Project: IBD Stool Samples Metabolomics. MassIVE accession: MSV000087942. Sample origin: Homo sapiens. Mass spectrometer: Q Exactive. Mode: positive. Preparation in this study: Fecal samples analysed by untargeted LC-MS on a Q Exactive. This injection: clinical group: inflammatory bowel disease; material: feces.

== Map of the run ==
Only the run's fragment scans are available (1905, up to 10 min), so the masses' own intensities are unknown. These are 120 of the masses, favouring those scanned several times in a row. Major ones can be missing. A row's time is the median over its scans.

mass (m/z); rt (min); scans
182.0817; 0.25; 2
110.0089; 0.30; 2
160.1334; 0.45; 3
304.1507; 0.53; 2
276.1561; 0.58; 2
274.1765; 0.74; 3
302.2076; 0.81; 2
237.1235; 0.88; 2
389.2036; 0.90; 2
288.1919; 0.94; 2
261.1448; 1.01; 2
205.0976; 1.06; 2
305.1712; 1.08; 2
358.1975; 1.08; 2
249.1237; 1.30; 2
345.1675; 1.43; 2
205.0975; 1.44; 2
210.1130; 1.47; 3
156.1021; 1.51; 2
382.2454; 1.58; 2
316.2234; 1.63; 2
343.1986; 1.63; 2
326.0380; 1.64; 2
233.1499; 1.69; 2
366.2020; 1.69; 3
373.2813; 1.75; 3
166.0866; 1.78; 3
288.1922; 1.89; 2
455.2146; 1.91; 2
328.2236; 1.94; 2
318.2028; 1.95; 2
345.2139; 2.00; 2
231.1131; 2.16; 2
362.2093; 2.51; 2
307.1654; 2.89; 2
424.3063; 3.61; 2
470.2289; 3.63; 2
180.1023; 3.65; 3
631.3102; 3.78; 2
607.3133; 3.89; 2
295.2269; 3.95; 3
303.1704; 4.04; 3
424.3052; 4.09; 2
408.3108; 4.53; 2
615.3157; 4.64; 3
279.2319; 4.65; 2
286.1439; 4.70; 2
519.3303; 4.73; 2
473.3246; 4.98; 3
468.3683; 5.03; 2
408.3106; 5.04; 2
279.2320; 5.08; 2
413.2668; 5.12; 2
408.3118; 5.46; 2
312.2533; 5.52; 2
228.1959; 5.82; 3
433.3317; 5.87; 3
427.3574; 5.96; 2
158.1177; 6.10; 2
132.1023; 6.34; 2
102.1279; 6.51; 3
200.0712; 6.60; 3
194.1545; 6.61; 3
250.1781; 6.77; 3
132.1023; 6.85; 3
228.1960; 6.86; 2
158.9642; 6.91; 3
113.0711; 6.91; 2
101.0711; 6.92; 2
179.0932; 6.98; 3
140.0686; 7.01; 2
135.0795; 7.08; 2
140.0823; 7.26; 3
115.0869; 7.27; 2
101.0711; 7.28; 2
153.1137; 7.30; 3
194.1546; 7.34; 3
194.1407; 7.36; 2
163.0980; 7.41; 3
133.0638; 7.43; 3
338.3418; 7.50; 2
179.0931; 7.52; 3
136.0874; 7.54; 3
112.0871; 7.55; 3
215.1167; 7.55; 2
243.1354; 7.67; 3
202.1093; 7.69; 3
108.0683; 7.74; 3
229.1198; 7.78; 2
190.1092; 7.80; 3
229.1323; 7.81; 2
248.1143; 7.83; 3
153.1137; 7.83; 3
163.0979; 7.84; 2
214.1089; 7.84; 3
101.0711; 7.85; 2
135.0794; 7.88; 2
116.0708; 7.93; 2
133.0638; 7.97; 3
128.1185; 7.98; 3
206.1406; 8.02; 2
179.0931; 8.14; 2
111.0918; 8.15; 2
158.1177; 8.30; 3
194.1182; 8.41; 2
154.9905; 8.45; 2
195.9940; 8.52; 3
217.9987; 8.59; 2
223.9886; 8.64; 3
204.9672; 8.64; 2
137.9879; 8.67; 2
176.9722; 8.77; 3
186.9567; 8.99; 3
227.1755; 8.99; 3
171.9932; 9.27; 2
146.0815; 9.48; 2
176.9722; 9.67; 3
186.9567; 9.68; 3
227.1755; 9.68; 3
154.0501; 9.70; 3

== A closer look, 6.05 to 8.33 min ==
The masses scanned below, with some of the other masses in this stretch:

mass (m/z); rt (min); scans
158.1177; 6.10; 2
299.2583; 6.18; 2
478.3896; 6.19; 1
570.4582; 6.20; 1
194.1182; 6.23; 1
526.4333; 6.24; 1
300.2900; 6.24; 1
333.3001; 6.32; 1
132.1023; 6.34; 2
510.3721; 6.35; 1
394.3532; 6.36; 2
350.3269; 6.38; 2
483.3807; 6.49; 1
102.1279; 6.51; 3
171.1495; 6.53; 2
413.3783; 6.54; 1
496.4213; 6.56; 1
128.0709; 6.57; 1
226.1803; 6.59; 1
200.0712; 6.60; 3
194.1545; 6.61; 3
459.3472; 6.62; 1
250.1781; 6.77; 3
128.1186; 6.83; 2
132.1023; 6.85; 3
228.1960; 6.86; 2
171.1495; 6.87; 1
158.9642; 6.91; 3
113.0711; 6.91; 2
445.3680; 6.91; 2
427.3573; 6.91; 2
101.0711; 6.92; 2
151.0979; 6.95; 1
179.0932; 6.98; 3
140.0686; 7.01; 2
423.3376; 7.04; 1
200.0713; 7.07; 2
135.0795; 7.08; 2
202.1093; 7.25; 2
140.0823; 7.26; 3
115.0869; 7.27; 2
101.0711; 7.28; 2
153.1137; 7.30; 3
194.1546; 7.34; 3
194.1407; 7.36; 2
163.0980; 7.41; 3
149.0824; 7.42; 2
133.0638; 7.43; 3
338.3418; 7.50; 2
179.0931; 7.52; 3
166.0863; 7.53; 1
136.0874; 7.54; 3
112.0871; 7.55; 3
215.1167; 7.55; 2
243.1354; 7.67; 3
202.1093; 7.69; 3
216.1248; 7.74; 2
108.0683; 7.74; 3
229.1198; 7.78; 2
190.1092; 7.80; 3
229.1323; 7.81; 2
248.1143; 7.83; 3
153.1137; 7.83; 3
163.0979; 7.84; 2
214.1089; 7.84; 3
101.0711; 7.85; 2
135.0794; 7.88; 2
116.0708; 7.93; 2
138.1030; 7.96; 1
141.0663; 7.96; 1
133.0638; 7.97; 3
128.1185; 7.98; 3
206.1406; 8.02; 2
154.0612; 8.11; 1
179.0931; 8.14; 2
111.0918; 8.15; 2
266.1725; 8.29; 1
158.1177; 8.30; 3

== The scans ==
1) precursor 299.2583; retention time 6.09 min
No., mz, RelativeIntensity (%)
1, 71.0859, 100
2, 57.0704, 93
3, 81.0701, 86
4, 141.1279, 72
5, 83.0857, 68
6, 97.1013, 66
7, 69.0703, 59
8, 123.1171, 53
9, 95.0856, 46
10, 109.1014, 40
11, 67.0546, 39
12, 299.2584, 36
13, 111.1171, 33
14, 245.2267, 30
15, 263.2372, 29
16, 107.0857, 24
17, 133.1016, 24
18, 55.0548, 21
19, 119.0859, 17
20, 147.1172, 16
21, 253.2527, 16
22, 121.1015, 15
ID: Composition C18H35O3+; not identified further. (p = 1.00). Likely class: Fatty Acyls.
Fragment ions:
  55.0548 C4H7+
  57.0704 C4H9+
  67.0546 C5H7+
  69.0703 C5H9+
  71.0859 C5H11+
  81.0701 C6H9+
  83.0857 C6H11+
  95.0856 C7H11+
  97.1013 C7H13+
  107.0857 C8H11+
  109.1014 C8H13+ (loss of C10H22O3)
  111.1171 C8H15+ (loss of C10H20O3)
  119.0859 C9H11+
  121.1015 C9H13+
  123.1171 C9H15+ (loss of C9H20O3)
  133.1016 C10H13+
  141.1279 C9H17O+ (loss of C9H18O2)
  147.1172 C11H15+
  245.2267 C18H29+ (loss of 3 H2O)
  253.2527 C17H33O+ (loss of CH2O2)
  263.2372 C18H31O+ (loss of 2 H2O)
  299.2584 C18H35O3+ (precursor)

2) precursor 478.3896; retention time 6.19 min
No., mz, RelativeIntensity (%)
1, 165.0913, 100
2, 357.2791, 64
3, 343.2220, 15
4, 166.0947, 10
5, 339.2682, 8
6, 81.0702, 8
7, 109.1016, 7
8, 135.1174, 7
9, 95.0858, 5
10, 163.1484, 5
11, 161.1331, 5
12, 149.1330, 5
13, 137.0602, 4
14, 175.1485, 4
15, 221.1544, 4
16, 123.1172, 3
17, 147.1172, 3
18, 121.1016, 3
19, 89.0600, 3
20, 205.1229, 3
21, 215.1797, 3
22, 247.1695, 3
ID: C29H52NO4+; most likely C29H48O4 as [M+NH4]+. No structure assigned. (p = 0.86). Likely class: Prenol lipids.
Chance of each structure for C29H48O4 [M+NH4]+:
  13'-carboxy-alpha-tocopherol, Cc1c(C)c2c(c(C)c1O)CCC(C)(CCCC(C)CCCC(C)CCCC(C)C(=O)O)O2: 53%
  Cc1c(O)cc2c(c1C)OC(C)(CCCC(C)C(CCC(C)CCCC(C)C)C(=O)O)CC2: 4%
  CCCC(Oc1c(C)c(C)c2c(c1C)CCC(C)(CCCC(C)CCCC(C)C)O2)C(=O)O: 4%
  not listed: 39%
Fragment ions:
  81.0702 C6H9+
  95.0858 C7H11+
  109.1016 C8H13+
  135.1174 C10H15+
  137.0602 C8H9O2+
  149.1330 C11H17+
  161.1331 C12H17+
  163.1484 C12H19+
  165.0913 C10H13O2+
  175.1485 C13H19+

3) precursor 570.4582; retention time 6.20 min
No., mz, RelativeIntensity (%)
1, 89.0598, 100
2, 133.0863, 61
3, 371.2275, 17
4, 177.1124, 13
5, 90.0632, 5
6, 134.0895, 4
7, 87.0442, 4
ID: C29H64NO9+; most likely C29H60O9 as [M+NH4]+. No structure assigned. (p = 0.96). Likely class: Organooxygen compounds.
Chance of each structure for C29H60O9 [M+NH4]+:
  CCCCCCCCCCCC(C)OCCOCCOCCOCCOCCOCCOCCOCCO: 26%
  CCCCCCCCCCCCCOCCOCCOCCOCCOCCOCCOCCOCCO: 14%
  CCCCCCCCCCC(CC)OCCOCCOCCOCCOCCOCCOCCOCCO (in silico): 4%
  CCCCCCC(CCCCCC)OCCOCCOCCOCCOCCOCCOCCOCCO (in silico): 3%
  not listed: 53%
Fragment ions:
  89.0598 C4H9O2+
  133.0863 C6H13O3+
  177.1124 C8H17O4+
  371.2275 C16H35O9+ (loss of C13H29N)

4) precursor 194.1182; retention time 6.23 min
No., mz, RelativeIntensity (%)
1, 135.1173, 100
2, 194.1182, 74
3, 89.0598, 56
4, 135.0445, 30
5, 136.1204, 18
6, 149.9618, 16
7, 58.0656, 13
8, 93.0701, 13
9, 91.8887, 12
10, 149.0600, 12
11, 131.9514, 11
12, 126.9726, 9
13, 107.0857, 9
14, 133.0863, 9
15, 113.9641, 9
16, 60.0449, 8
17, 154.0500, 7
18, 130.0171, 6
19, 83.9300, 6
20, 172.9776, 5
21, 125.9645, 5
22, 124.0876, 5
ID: Tentative composition C11H16NO2+. (p = 0.80).
Fragment ions:
  58.0656 C3H8N+ (loss of C8H8O2)
  60.0449 C2H6NO+ (loss of C9H10O)
  93.0701 C7H9+ (loss of C4H7NO2)
  107.0857 C8H11+ (loss of C3H5NO2)
  135.0445 C8H7O2+ (loss of C3H9N)
  135.1173 C10H15+ (loss of CHNO2)
  149.0600 C9H9O2+ (loss of C2H7N)
  194.1182 C11H16NO2+ (precursor)

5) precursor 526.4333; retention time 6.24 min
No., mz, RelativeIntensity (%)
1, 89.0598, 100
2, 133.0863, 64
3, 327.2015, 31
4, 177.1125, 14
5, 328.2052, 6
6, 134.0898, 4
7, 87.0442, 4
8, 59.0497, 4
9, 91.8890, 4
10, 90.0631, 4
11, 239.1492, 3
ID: C27H60NO8+; most likely C27H56O8 as [M+NH4]+. No structure assigned. (p = 0.98). Likely class: Organooxygen compounds.
Chance of each structure for C27H56O8 [M+NH4]+:
  CCCCCCCCCCCCCOCCOCCOCCOCCOCCOCCOCCO: 19%
  CCCCCCCCCCCC(C)OCCOCCOCCOCCOCCOCCOCCO (in silico): 10%
  not listed: 71%
Fragment ions:
  327.2015 C14H31O8+ (loss of C13H29N)

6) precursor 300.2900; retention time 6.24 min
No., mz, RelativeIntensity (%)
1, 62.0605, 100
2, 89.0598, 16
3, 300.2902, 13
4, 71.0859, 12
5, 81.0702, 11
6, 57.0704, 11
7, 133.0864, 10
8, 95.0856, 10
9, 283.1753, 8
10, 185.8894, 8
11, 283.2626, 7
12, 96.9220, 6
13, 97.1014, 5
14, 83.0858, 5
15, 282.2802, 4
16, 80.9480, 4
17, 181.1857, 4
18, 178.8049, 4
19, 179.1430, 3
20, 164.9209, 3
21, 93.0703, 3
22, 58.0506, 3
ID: NAE 16:0, C18H37NO2, [M+H]+; N-acylethanolamine by its class-specific fragments. Branching and the place of the chain on the backbone are not determined.
Fragment ions:
  57.0704 C4H9+
  62.0605 C2H8NO+
  71.0859 C5H11+
  81.0702 C6H9+
  83.0858 C6H11+
  95.0856 C7H11+
  97.1014 C7H13+
  282.2802 C18H36NO+ (loss of H2O)
  300.2902 C18H38NO2+ (precursor)

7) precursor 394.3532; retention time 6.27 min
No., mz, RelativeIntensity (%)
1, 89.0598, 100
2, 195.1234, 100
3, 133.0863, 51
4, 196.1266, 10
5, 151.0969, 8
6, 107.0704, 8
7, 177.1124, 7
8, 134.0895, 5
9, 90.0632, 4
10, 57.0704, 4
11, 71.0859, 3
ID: C21H48NO5+; most likely C21H44O5 as [M+NH4]+. No structure assigned. (p = 0.98). Likely class: Organooxygen compounds.
Chance of each structure for C21H44O5 [M+NH4]+:
  2-[2-[2-(2-tridecoxyethoxy)ethoxy]ethoxy]ethanol, CCCCCCCCCCCCCOCCOCCOCCOCCO: 13%
  2-[2-[2-(2-tridecan-7-yloxyethoxy)ethoxy]ethoxy]ethanol, CCCCCCC(CCCCCC)OCCOCCOCCOCCO: 6%
  CCCCCCCCCCCC(C)OCCOCCOCCOCCO (in silico): 4%
  not listed: 77%
Fragment ions:
  107.0704 C4H11O3+
  151.0969 C6H15O4+
  195.1234 C8H19O5+ (loss of C13H29N)

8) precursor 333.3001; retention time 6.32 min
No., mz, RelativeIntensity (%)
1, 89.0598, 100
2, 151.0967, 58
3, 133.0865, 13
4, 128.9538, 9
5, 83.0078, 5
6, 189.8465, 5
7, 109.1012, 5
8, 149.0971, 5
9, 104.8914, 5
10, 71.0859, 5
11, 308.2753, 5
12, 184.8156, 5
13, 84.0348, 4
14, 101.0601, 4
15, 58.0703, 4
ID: [M+H]+ of C19H40O4; a weak lead is 2-[2-(2-tridecoxyethoxy)ethoxy]ethanol, CCCCCCCCCCCCCOCCOCCOCCO or something close to it. (p = 0.68). Likely class: Organooxygen compounds.
Fragment ions:
  71.0859 C5H11+
  101.0601 C5H9O2+
  109.1012 C8H13+
  151.0967 C6H15O4+ (loss of C13H26)

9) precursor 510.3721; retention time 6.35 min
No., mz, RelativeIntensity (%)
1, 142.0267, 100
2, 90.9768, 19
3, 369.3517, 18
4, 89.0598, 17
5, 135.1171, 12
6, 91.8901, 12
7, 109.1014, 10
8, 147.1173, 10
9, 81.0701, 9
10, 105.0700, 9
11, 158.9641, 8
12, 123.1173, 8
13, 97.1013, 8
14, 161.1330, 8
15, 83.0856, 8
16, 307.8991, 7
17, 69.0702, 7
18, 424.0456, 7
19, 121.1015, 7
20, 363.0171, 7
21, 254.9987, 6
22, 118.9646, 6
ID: [M+H]+ of C29H52NO4P; a weak lead is CC(C)CCCC(C)C1CCC2C3CC=C4CC(OP(=O)(O)OCCN)CCC4(C)C3CCC12C or something close to it. (p = 0.64). Likely class: Steroids and steroid derivatives.
Fragment ions:
  69.0702 C5H9+
  81.0701 C6H9+
  83.0856 C6H11+
  97.1013 C7H13+
  105.0700 C8H9+
  109.1014 C8H13+
  121.1015 C9H13+
  123.1173 C9H15+
  135.1171 C10H15+
  142.0267 C2H9NO4P+
  147.1173 C11H15+
  161.1330 C12H17+
  369.3517 C27H45+ (loss of C2H8NO4P)

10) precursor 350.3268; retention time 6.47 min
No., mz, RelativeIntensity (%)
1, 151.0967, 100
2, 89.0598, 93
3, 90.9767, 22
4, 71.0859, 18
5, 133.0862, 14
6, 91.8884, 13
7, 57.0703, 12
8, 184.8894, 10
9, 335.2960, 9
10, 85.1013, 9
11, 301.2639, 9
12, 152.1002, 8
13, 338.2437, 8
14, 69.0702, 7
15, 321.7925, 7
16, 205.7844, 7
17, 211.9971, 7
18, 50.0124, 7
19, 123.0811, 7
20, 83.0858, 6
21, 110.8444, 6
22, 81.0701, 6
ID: Appears at about the same time as scan 8, and the two masses fit one molecule, C19H40O4, as [M+H]+ there and [M+NH4]+ here. So this ion is probably C19H44NO4+.
Chance of each structure for C19H40O4 [M+NH4]+:
  2-[2-(2-tridecoxyethoxy)ethoxy]ethanol, CCCCCCCCCCCCCOCCOCCOCCO: 50%
  2-[2-(2-tridecan-2-yloxyethoxy)ethoxy]ethanol, CCCCCCCCCCCC(C)OCCOCCOCCO: 9%
  not listed: 41%
Fragment ions:
  57.0703 C4H9+
  69.0702 C5H9+
  71.0859 C5H11+
  81.0701 C6H9+
  83.0858 C6H11+
  85.1013 C6H13+
  123.0811 C8H11O+
  151.0967 C6H15O4+ (loss of C13H29N)

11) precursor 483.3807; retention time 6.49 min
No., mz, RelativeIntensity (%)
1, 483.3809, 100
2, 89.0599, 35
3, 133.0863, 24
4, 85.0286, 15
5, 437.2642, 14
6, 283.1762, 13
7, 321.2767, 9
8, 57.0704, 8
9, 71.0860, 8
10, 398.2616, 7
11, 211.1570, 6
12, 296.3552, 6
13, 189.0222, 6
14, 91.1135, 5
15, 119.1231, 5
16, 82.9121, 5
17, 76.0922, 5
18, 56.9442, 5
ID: Low-mass fragments fit 133.0863 C6H13O3+, 89.0599 C4H9O2+, 85.0286 C4H5O2+, 71.0860 C5H11+, 57.0704 C4H9+. Formula: undetermined. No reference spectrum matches.

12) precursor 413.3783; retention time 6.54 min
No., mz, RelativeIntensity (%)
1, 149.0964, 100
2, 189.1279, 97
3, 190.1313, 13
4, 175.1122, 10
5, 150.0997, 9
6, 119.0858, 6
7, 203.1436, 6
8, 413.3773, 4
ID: Composition C29H49O+; not identified further. (p = 1.00). Likely class: Prenol lipids.
Fragment ions:
  119.0858 C9H11+
  149.0964 C10H13O+
  175.1122 C12H15O+
  189.1279 C13H17O+
  203.1436 C14H19O+
  413.3773 C29H49O+ (precursor)

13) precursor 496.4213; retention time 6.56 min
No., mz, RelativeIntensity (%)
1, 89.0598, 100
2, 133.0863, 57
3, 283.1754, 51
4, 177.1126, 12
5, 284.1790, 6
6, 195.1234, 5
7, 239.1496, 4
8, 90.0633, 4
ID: C26H58NO7+; most likely C26H54O7 as [M+NH4]+. No structure assigned. (p = 0.91). Likely class: Organooxygen compounds.
Fragment ions:
  195.1234 C8H19O5+
  283.1754 C12H27O7+

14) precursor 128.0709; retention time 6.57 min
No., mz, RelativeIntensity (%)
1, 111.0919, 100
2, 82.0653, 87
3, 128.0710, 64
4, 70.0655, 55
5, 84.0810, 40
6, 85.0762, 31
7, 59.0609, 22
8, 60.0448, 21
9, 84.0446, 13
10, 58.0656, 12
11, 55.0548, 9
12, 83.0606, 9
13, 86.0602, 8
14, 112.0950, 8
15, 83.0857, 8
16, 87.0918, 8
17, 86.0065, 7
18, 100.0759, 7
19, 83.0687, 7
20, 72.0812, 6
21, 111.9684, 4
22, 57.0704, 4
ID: Composition C6H10NO2+; not identified further. (p = 1.00).
Chance of each structure:
  N-Isobutyrylglycine, CC(C)C(=O)NCC(=O)O as [M+H-H2O]+: 11%
  N-butyrylglycine, CCCC(=O)NCC(=O)O as [M+H-H2O]+: 4%
  Baikiain, O=C(O)C1CC=CCN1 as [M+H]+: 3%
  not listed: 82%
Fragment ions:
  55.0548 C4H7+ (loss of C2H3NO2)
  57.0704 C4H9+ (loss of C2HNO2)
  58.0656 C3H8N+ (loss of C3H2O2)
  60.0448 C2H6NO+ (loss of C4H4O)
  70.0655 C4H8N+ (loss of C2H2O2)
  72.0812 C4H10N+ (loss of C2O2)
  82.0653 C5H8N+ (loss of CH2O2)
  84.0446 C4H6NO+ (loss of C2H4O)
  84.0810 C5H10N+ (loss of CO2)
  86.0602 C4H8NO+ (loss of C2H2O)
  100.0759 C5H10NO+ (loss of CO)
  128.0710 C6H10NO2+ (precursor)

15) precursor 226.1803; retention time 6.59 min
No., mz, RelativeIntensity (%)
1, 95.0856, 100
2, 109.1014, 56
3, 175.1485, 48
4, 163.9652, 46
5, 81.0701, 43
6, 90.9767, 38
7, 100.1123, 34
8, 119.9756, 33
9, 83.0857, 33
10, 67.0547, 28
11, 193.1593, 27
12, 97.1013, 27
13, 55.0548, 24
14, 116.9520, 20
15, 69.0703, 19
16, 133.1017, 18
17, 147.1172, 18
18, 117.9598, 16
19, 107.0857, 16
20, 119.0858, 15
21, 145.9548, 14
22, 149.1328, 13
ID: Tentative composition C13H24NO2+. (p = 0.85).
Fragment ions:
  55.0548 C4H7+ (loss of C9H17NO2)
  67.0547 C5H7+ (loss of C8H17NO2)
  69.0703 C5H9+ (loss of C8H15NO2)
  81.0701 C6H9+ (loss of C7H15NO2)
  83.0857 C6H11+ (loss of C7H13NO2)
  95.0856 C7H11+ (loss of C6H13NO2)
  97.1013 C7H13+ (loss of C6H11NO2)
  100.1123 C6H14N+ (loss of C7H10O2)
  107.0857 C8H11+ (loss of C5H13NO2)
  109.1014 C8H13+ (loss of C5H11NO2)
  119.0858 C9H11+
  133.1017 C10H13+
  147.1172 C11H15+
  149.1328 C11H17+ (loss of C2H7NO2)

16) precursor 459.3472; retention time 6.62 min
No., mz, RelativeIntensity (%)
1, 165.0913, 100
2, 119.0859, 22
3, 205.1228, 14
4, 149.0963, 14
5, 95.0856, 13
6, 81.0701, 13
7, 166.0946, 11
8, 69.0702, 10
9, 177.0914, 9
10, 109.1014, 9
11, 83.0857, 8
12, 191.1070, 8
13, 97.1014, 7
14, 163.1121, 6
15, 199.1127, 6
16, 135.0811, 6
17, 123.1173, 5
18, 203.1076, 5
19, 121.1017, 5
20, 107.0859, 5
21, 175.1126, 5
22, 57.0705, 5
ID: Composition C29H47O4+; not identified further. (p = 1.00). Likely class: Prenol lipids.
Fragment ions:
  57.0705 C4H9+
  69.0702 C5H9+
  81.0701 C6H9+
  83.0857 C6H11+
  95.0856 C7H11+
  97.1014 C7H13+
  107.0859 C8H11+
  109.1014 C8H13+
  119.0859 C9H11+
  121.1017 C9H13+
  123.1173 C9H15+
  135.0811 C9H11O+
  149.0963 C10H13O+
  163.1121 C11H15O+
  165.0913 C10H13O2+
  175.1126 C12H15O+
  177.0914 C11H13O2+
  191.1070 C12H15O2+
  199.1127 C14H15O+
  203.1076 C13H15O2+
  205.1228 C13H17O2+

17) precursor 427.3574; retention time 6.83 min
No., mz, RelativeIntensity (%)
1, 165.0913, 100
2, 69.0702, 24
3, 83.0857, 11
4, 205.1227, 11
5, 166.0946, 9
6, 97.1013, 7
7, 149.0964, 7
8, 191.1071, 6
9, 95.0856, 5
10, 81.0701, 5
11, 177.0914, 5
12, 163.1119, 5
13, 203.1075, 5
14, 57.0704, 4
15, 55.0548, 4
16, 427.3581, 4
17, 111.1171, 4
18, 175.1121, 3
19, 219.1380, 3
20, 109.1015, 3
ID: Composition C29H47O2+; not identified further. (p = 0.99). Likely class: Prenol lipids.
Fragment ions:
  55.0548 C4H7+
  57.0704 C4H9+
  69.0702 C5H9+
  81.0701 C6H9+
  83.0857 C6H11+
  95.0856 C7H11+
  97.1013 C7H13+
  149.0964 C10H13O+
  163.1119 C11H15O+
  165.0913 C10H13O2+
  177.0914 C11H13O2+
  191.1071 C12H15O2+
  203.1075 C13H15O2+
  205.1227 C13H17O2+
  427.3581 C29H47O2+ (precursor)

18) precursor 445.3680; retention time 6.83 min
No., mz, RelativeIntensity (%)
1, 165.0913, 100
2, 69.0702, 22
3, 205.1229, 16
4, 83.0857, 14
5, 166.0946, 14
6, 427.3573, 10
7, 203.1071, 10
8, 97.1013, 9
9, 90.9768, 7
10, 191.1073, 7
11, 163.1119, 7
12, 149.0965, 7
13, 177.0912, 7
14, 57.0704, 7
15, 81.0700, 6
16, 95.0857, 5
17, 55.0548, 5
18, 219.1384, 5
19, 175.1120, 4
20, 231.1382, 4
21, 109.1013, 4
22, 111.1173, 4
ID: Composition C29H49O3+; not identified further. (p = 1.00). Likely class: Prenol lipids.
Fragment ions:
  55.0548 C4H7+
  57.0704 C4H9+
  69.0702 C5H9+
  81.0700 C6H9+
  83.0857 C6H11+
  95.0857 C7H11+
  97.1013 C7H13+
  149.0965 C10H13O+
  163.1119 C11H15O+
  165.0913 C10H13O2+
  175.1120 C12H15O+
  177.0912 C11H13O2+
  191.1073 C12H15O2+
  203.1071 C13H15O2+
  205.1229 C13H17O2+
  219.1384 C14H19O2+
  427.3573 C29H47O2+ (loss of H2O)

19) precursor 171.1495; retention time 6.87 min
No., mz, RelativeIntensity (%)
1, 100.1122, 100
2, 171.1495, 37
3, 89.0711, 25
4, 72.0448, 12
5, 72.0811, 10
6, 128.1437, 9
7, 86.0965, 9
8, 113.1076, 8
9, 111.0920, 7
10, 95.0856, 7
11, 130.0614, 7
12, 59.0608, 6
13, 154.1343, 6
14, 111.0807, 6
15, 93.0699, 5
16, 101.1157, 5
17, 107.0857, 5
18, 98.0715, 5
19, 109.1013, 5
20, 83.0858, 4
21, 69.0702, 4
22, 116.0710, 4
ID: C9H19N2O+; most likely C9H18N2O as [M+H]+. No structure assigned. (p = 0.90).
Chance of each structure for C9H18N2O [M+H]+:
  3-amino-N-cyclohexylpropanamide, NCCC(=O)NC1CCCCC1: 4%
  1-Cyclohexyl-3-ethylurea, CCNC(=O)NC1CCCCC1: 4%
  2-amino-N-cyclohexylpropanamide, CC(N)C(=O)NC1CCCCC1: 3%
  not listed: 89%
Fragment ions:
  59.0608 C2H7N2+ (loss of C7H12O)
  69.0702 C5H9+ (loss of C4H10N2O)
  72.0448 C3H6NO+ (loss of C6H13N)
  72.0811 C4H10N+ (loss of C5H9NO)
  83.0858 C6H11+ (loss of C3H8N2O)
  86.0965 C5H12N+ (loss of C4H7NO)
  89.0711 C3H9N2O+ (loss of C6H10)
  93.0699 C7H9+
  95.0856 C7H11+ (loss of C2H8N2O)
  100.1122 C6H14N+ (loss of C3H5NO)
  107.0857 C8H11+
  109.1013 C8H13+ (loss of CH6N2O)
  111.0807 C7H11O+ (loss of C2H8N2)
  111.0920 C6H11N2+ (loss of C3H8O)
  113.1076 C6H13N2+ (loss of C3H6O)
  128.1437 C8H18N+ (loss of HNCO)
  171.1495 C9H19N2O+ (precursor)

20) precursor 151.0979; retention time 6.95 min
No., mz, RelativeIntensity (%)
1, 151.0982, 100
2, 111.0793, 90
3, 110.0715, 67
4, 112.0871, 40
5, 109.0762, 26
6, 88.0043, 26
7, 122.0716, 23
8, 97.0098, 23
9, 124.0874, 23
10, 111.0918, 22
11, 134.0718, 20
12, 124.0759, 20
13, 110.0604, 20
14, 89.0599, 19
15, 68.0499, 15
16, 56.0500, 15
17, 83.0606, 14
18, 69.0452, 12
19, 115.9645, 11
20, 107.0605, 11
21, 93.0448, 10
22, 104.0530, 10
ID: Composition C7H11N4+; not identified further. (p = 0.99).
Fragment ions:
  56.0500 C3H6N+ (loss of C4H5N3)
  68.0499 C4H6N+ (loss of C3H5N3)
  69.0452 C3H5N2+ (loss of C4H6N2)
  83.0606 C4H7N2+ (loss of C3H4N2)
  93.0448 C5H5N2+ (loss of C2H6N2)
  107.0605 C6H7N2+ (loss of CH4N2)
  109.0762 C6H9N2+ (loss of CH2N2)
  110.0715 C5H8N3+ (loss of C2H3N)
  111.0918 C6H11N2+ (loss of CN2)
  112.0871 C5H10N3+ (loss of C2HN)
  122.0716 C6H8N3+ (loss of CH3N)
  124.0874 C6H10N3+ (loss of HCN)
  134.0718 C7H8N3+ (loss of NH3)
  151.0982 C7H11N4+ (precursor)

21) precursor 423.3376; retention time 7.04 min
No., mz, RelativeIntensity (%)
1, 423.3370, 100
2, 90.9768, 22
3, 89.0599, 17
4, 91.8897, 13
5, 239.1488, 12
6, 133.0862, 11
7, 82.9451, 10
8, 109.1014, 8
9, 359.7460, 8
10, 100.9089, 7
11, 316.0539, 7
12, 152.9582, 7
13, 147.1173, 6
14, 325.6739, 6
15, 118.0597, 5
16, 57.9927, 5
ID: Low-mass fragments fit 147.1173 C11H15+, 133.0862 C6H13O3+, 109.1014 C8H13+, 89.0599 C4H9O2+. Formula: undetermined. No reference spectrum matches.

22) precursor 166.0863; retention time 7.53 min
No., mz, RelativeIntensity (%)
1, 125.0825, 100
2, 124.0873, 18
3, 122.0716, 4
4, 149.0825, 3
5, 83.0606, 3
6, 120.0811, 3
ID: Tentative composition C9H12NO2+. The call may need more than this one scan.

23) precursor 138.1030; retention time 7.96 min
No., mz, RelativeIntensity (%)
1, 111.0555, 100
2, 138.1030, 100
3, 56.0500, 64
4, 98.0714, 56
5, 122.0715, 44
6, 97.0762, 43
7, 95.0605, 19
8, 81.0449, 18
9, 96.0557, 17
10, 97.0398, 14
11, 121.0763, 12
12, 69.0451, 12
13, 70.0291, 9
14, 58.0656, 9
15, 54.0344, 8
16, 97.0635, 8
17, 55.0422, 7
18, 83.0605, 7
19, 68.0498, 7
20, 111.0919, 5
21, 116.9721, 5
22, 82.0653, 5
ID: Composition C7H12N3+; not identified further. (p = 0.96).
Fragment ions:
  54.0344 C3H4N+ (loss of C4H8N2)
  56.0500 C3H6N+ (loss of C4H6N2)
  58.0656 C3H8N+ (loss of C4H4N2)
  68.0498 C4H6N+ (loss of C3H6N2)
  69.0451 C3H5N2+ (loss of C4H7N)
  81.0449 C4H5N2+ (loss of C3H7N)
  82.0653 C5H8N+ (loss of C2H4N2)
  83.0605 C4H7N2+ (loss of C3H5N)
  95.0605 C5H7N2+ (loss of C2H5N)
  96.0557 C4H6N3+ (loss of C3H6)
  97.0762 C5H9N2+ (loss of C2H3N)
  98.0714 C4H8N3+ (loss of C3H4)
  111.0919 C6H11N2+ (loss of HCN)
  121.0763 C7H9N2+ (loss of NH3)
  122.0715 C6H8N3+ (loss of CH4)
  138.1030 C7H12N3+ (precursor)

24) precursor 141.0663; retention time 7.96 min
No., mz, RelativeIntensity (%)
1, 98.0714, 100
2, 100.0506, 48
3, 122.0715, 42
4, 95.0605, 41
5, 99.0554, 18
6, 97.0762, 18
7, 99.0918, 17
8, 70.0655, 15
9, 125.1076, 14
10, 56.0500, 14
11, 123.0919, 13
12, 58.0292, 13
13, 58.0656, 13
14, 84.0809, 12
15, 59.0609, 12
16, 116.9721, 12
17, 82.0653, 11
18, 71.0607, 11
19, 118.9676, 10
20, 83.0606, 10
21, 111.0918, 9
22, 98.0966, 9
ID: C6H9N2O2+; most likely C6H8N2O2 as [M+H]+. No structure assigned.

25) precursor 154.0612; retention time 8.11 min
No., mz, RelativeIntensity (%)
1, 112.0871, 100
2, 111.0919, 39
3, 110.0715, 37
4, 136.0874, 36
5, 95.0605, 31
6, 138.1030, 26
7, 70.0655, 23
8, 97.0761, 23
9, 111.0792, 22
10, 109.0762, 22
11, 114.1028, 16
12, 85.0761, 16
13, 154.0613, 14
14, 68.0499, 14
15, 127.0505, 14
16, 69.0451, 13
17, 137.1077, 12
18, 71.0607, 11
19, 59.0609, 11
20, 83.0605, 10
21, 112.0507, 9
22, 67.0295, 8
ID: Tentative composition C6H8N3O2+. Much of the strong signal is not assigned to this ion.

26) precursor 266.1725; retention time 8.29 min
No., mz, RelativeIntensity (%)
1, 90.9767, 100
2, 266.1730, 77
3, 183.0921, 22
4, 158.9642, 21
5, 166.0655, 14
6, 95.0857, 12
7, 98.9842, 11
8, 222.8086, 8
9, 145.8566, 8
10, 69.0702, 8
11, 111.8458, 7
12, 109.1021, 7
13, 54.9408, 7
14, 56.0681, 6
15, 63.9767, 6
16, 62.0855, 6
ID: Composition C13H25NNaO3+; not identified further. This ion alone may not settle the call. Much of the strong signal is not assigned to this ion.

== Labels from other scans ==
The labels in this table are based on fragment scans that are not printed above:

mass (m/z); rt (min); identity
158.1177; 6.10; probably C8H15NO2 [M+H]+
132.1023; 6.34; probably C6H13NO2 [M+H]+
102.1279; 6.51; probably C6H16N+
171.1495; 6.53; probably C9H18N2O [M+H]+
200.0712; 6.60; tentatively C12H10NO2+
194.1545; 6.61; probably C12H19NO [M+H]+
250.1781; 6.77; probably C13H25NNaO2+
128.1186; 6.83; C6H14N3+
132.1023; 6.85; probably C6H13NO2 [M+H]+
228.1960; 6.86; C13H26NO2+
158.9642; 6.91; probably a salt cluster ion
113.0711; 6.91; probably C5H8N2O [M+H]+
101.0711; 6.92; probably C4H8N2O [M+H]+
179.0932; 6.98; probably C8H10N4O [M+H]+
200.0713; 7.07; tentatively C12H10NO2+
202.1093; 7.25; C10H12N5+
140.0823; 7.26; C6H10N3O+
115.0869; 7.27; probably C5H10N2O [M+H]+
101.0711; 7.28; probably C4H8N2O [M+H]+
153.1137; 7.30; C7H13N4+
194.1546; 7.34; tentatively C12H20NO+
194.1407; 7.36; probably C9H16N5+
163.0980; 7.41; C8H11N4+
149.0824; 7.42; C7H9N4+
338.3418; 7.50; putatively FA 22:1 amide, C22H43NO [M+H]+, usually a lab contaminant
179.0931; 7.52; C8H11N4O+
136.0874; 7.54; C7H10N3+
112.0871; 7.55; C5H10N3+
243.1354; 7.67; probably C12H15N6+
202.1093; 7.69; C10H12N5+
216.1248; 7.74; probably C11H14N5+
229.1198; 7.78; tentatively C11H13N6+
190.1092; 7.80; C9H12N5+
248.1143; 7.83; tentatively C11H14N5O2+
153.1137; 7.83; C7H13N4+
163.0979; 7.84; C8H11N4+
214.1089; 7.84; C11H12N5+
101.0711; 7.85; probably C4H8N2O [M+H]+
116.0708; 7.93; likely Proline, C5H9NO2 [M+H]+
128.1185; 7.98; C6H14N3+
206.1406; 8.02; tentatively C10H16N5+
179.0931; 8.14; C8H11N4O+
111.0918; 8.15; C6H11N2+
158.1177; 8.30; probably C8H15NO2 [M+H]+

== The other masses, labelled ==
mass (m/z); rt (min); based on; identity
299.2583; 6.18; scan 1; C18H35O3+
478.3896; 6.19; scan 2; probably C29H48O4 [M+NH4]+
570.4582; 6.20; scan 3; probably C29H60O9 [M+NH4]+, in a PEG-type series, so probably a contaminant
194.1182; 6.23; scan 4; tentatively C11H16NO2+
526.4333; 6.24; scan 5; probably C27H56O8 [M+NH4]+, in a PEG-type series, so probably a contaminant
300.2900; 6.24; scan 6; NAE 16:0, C18H37NO2 [M+H]+
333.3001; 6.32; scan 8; tentatively 2-[2-(2-tridecoxyethoxy)ethoxy]ethanol or an isomer, C19H40O4 [M+H]+, usually a lab contaminant
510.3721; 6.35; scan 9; tentatively CC(C)CCCC(C)C1CCC2C3CC=C4CC(OP(=O)(O)OCCN)CCC4(C)C3CCC12C or an isomer, C29H52NO4P [M+H]+
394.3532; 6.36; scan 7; probably C21H44O5 [M+NH4]+, in a PEG-type series, so probably a contaminant
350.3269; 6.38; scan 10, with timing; probably [M+NH4]+ of the molecule that gives 333.3001 (tentatively 2-[2-(2-tridecoxyethoxy)ethoxy]ethanol or an isomer), usually a lab contaminant
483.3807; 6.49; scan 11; unlabelled
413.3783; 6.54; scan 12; C29H49O+
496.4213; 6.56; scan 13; probably C26H54O7 [M+NH4]+, in a PEG-type series, so probably a contaminant
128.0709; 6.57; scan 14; C6H10NO2+
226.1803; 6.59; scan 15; tentatively C13H24NO2+
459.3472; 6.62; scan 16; C29H47O4+
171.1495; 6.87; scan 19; probably C9H18N2O [M+H]+
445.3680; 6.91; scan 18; C29H49O3+
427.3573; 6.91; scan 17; C29H47O2+
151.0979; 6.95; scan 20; C7H11N4+
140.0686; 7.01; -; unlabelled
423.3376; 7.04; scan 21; unlabelled
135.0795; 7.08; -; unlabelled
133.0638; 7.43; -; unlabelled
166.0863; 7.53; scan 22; tentatively C9H12NO2+
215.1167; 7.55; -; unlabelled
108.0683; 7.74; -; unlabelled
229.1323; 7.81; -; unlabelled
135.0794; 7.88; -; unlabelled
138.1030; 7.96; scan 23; C7H12N3+
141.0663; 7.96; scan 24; probably C6H8N2O2 [M+H]+
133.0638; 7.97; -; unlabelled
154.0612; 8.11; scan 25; tentatively C6H8N3O2+ (the spectrum may be mixed)
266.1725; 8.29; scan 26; probably C13H25NNaO3+ (the spectrum may be mixed)

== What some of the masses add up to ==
- At 6.32 min, 2 masses probably come from one molecule, tentatively 2-[2-(2-tridecoxyethoxy)ethoxy]ethanol or an isomer (C19H40O4), usually a lab contaminant: 333.3001 [M+H]+ and 350.3269 [M+NH4]+.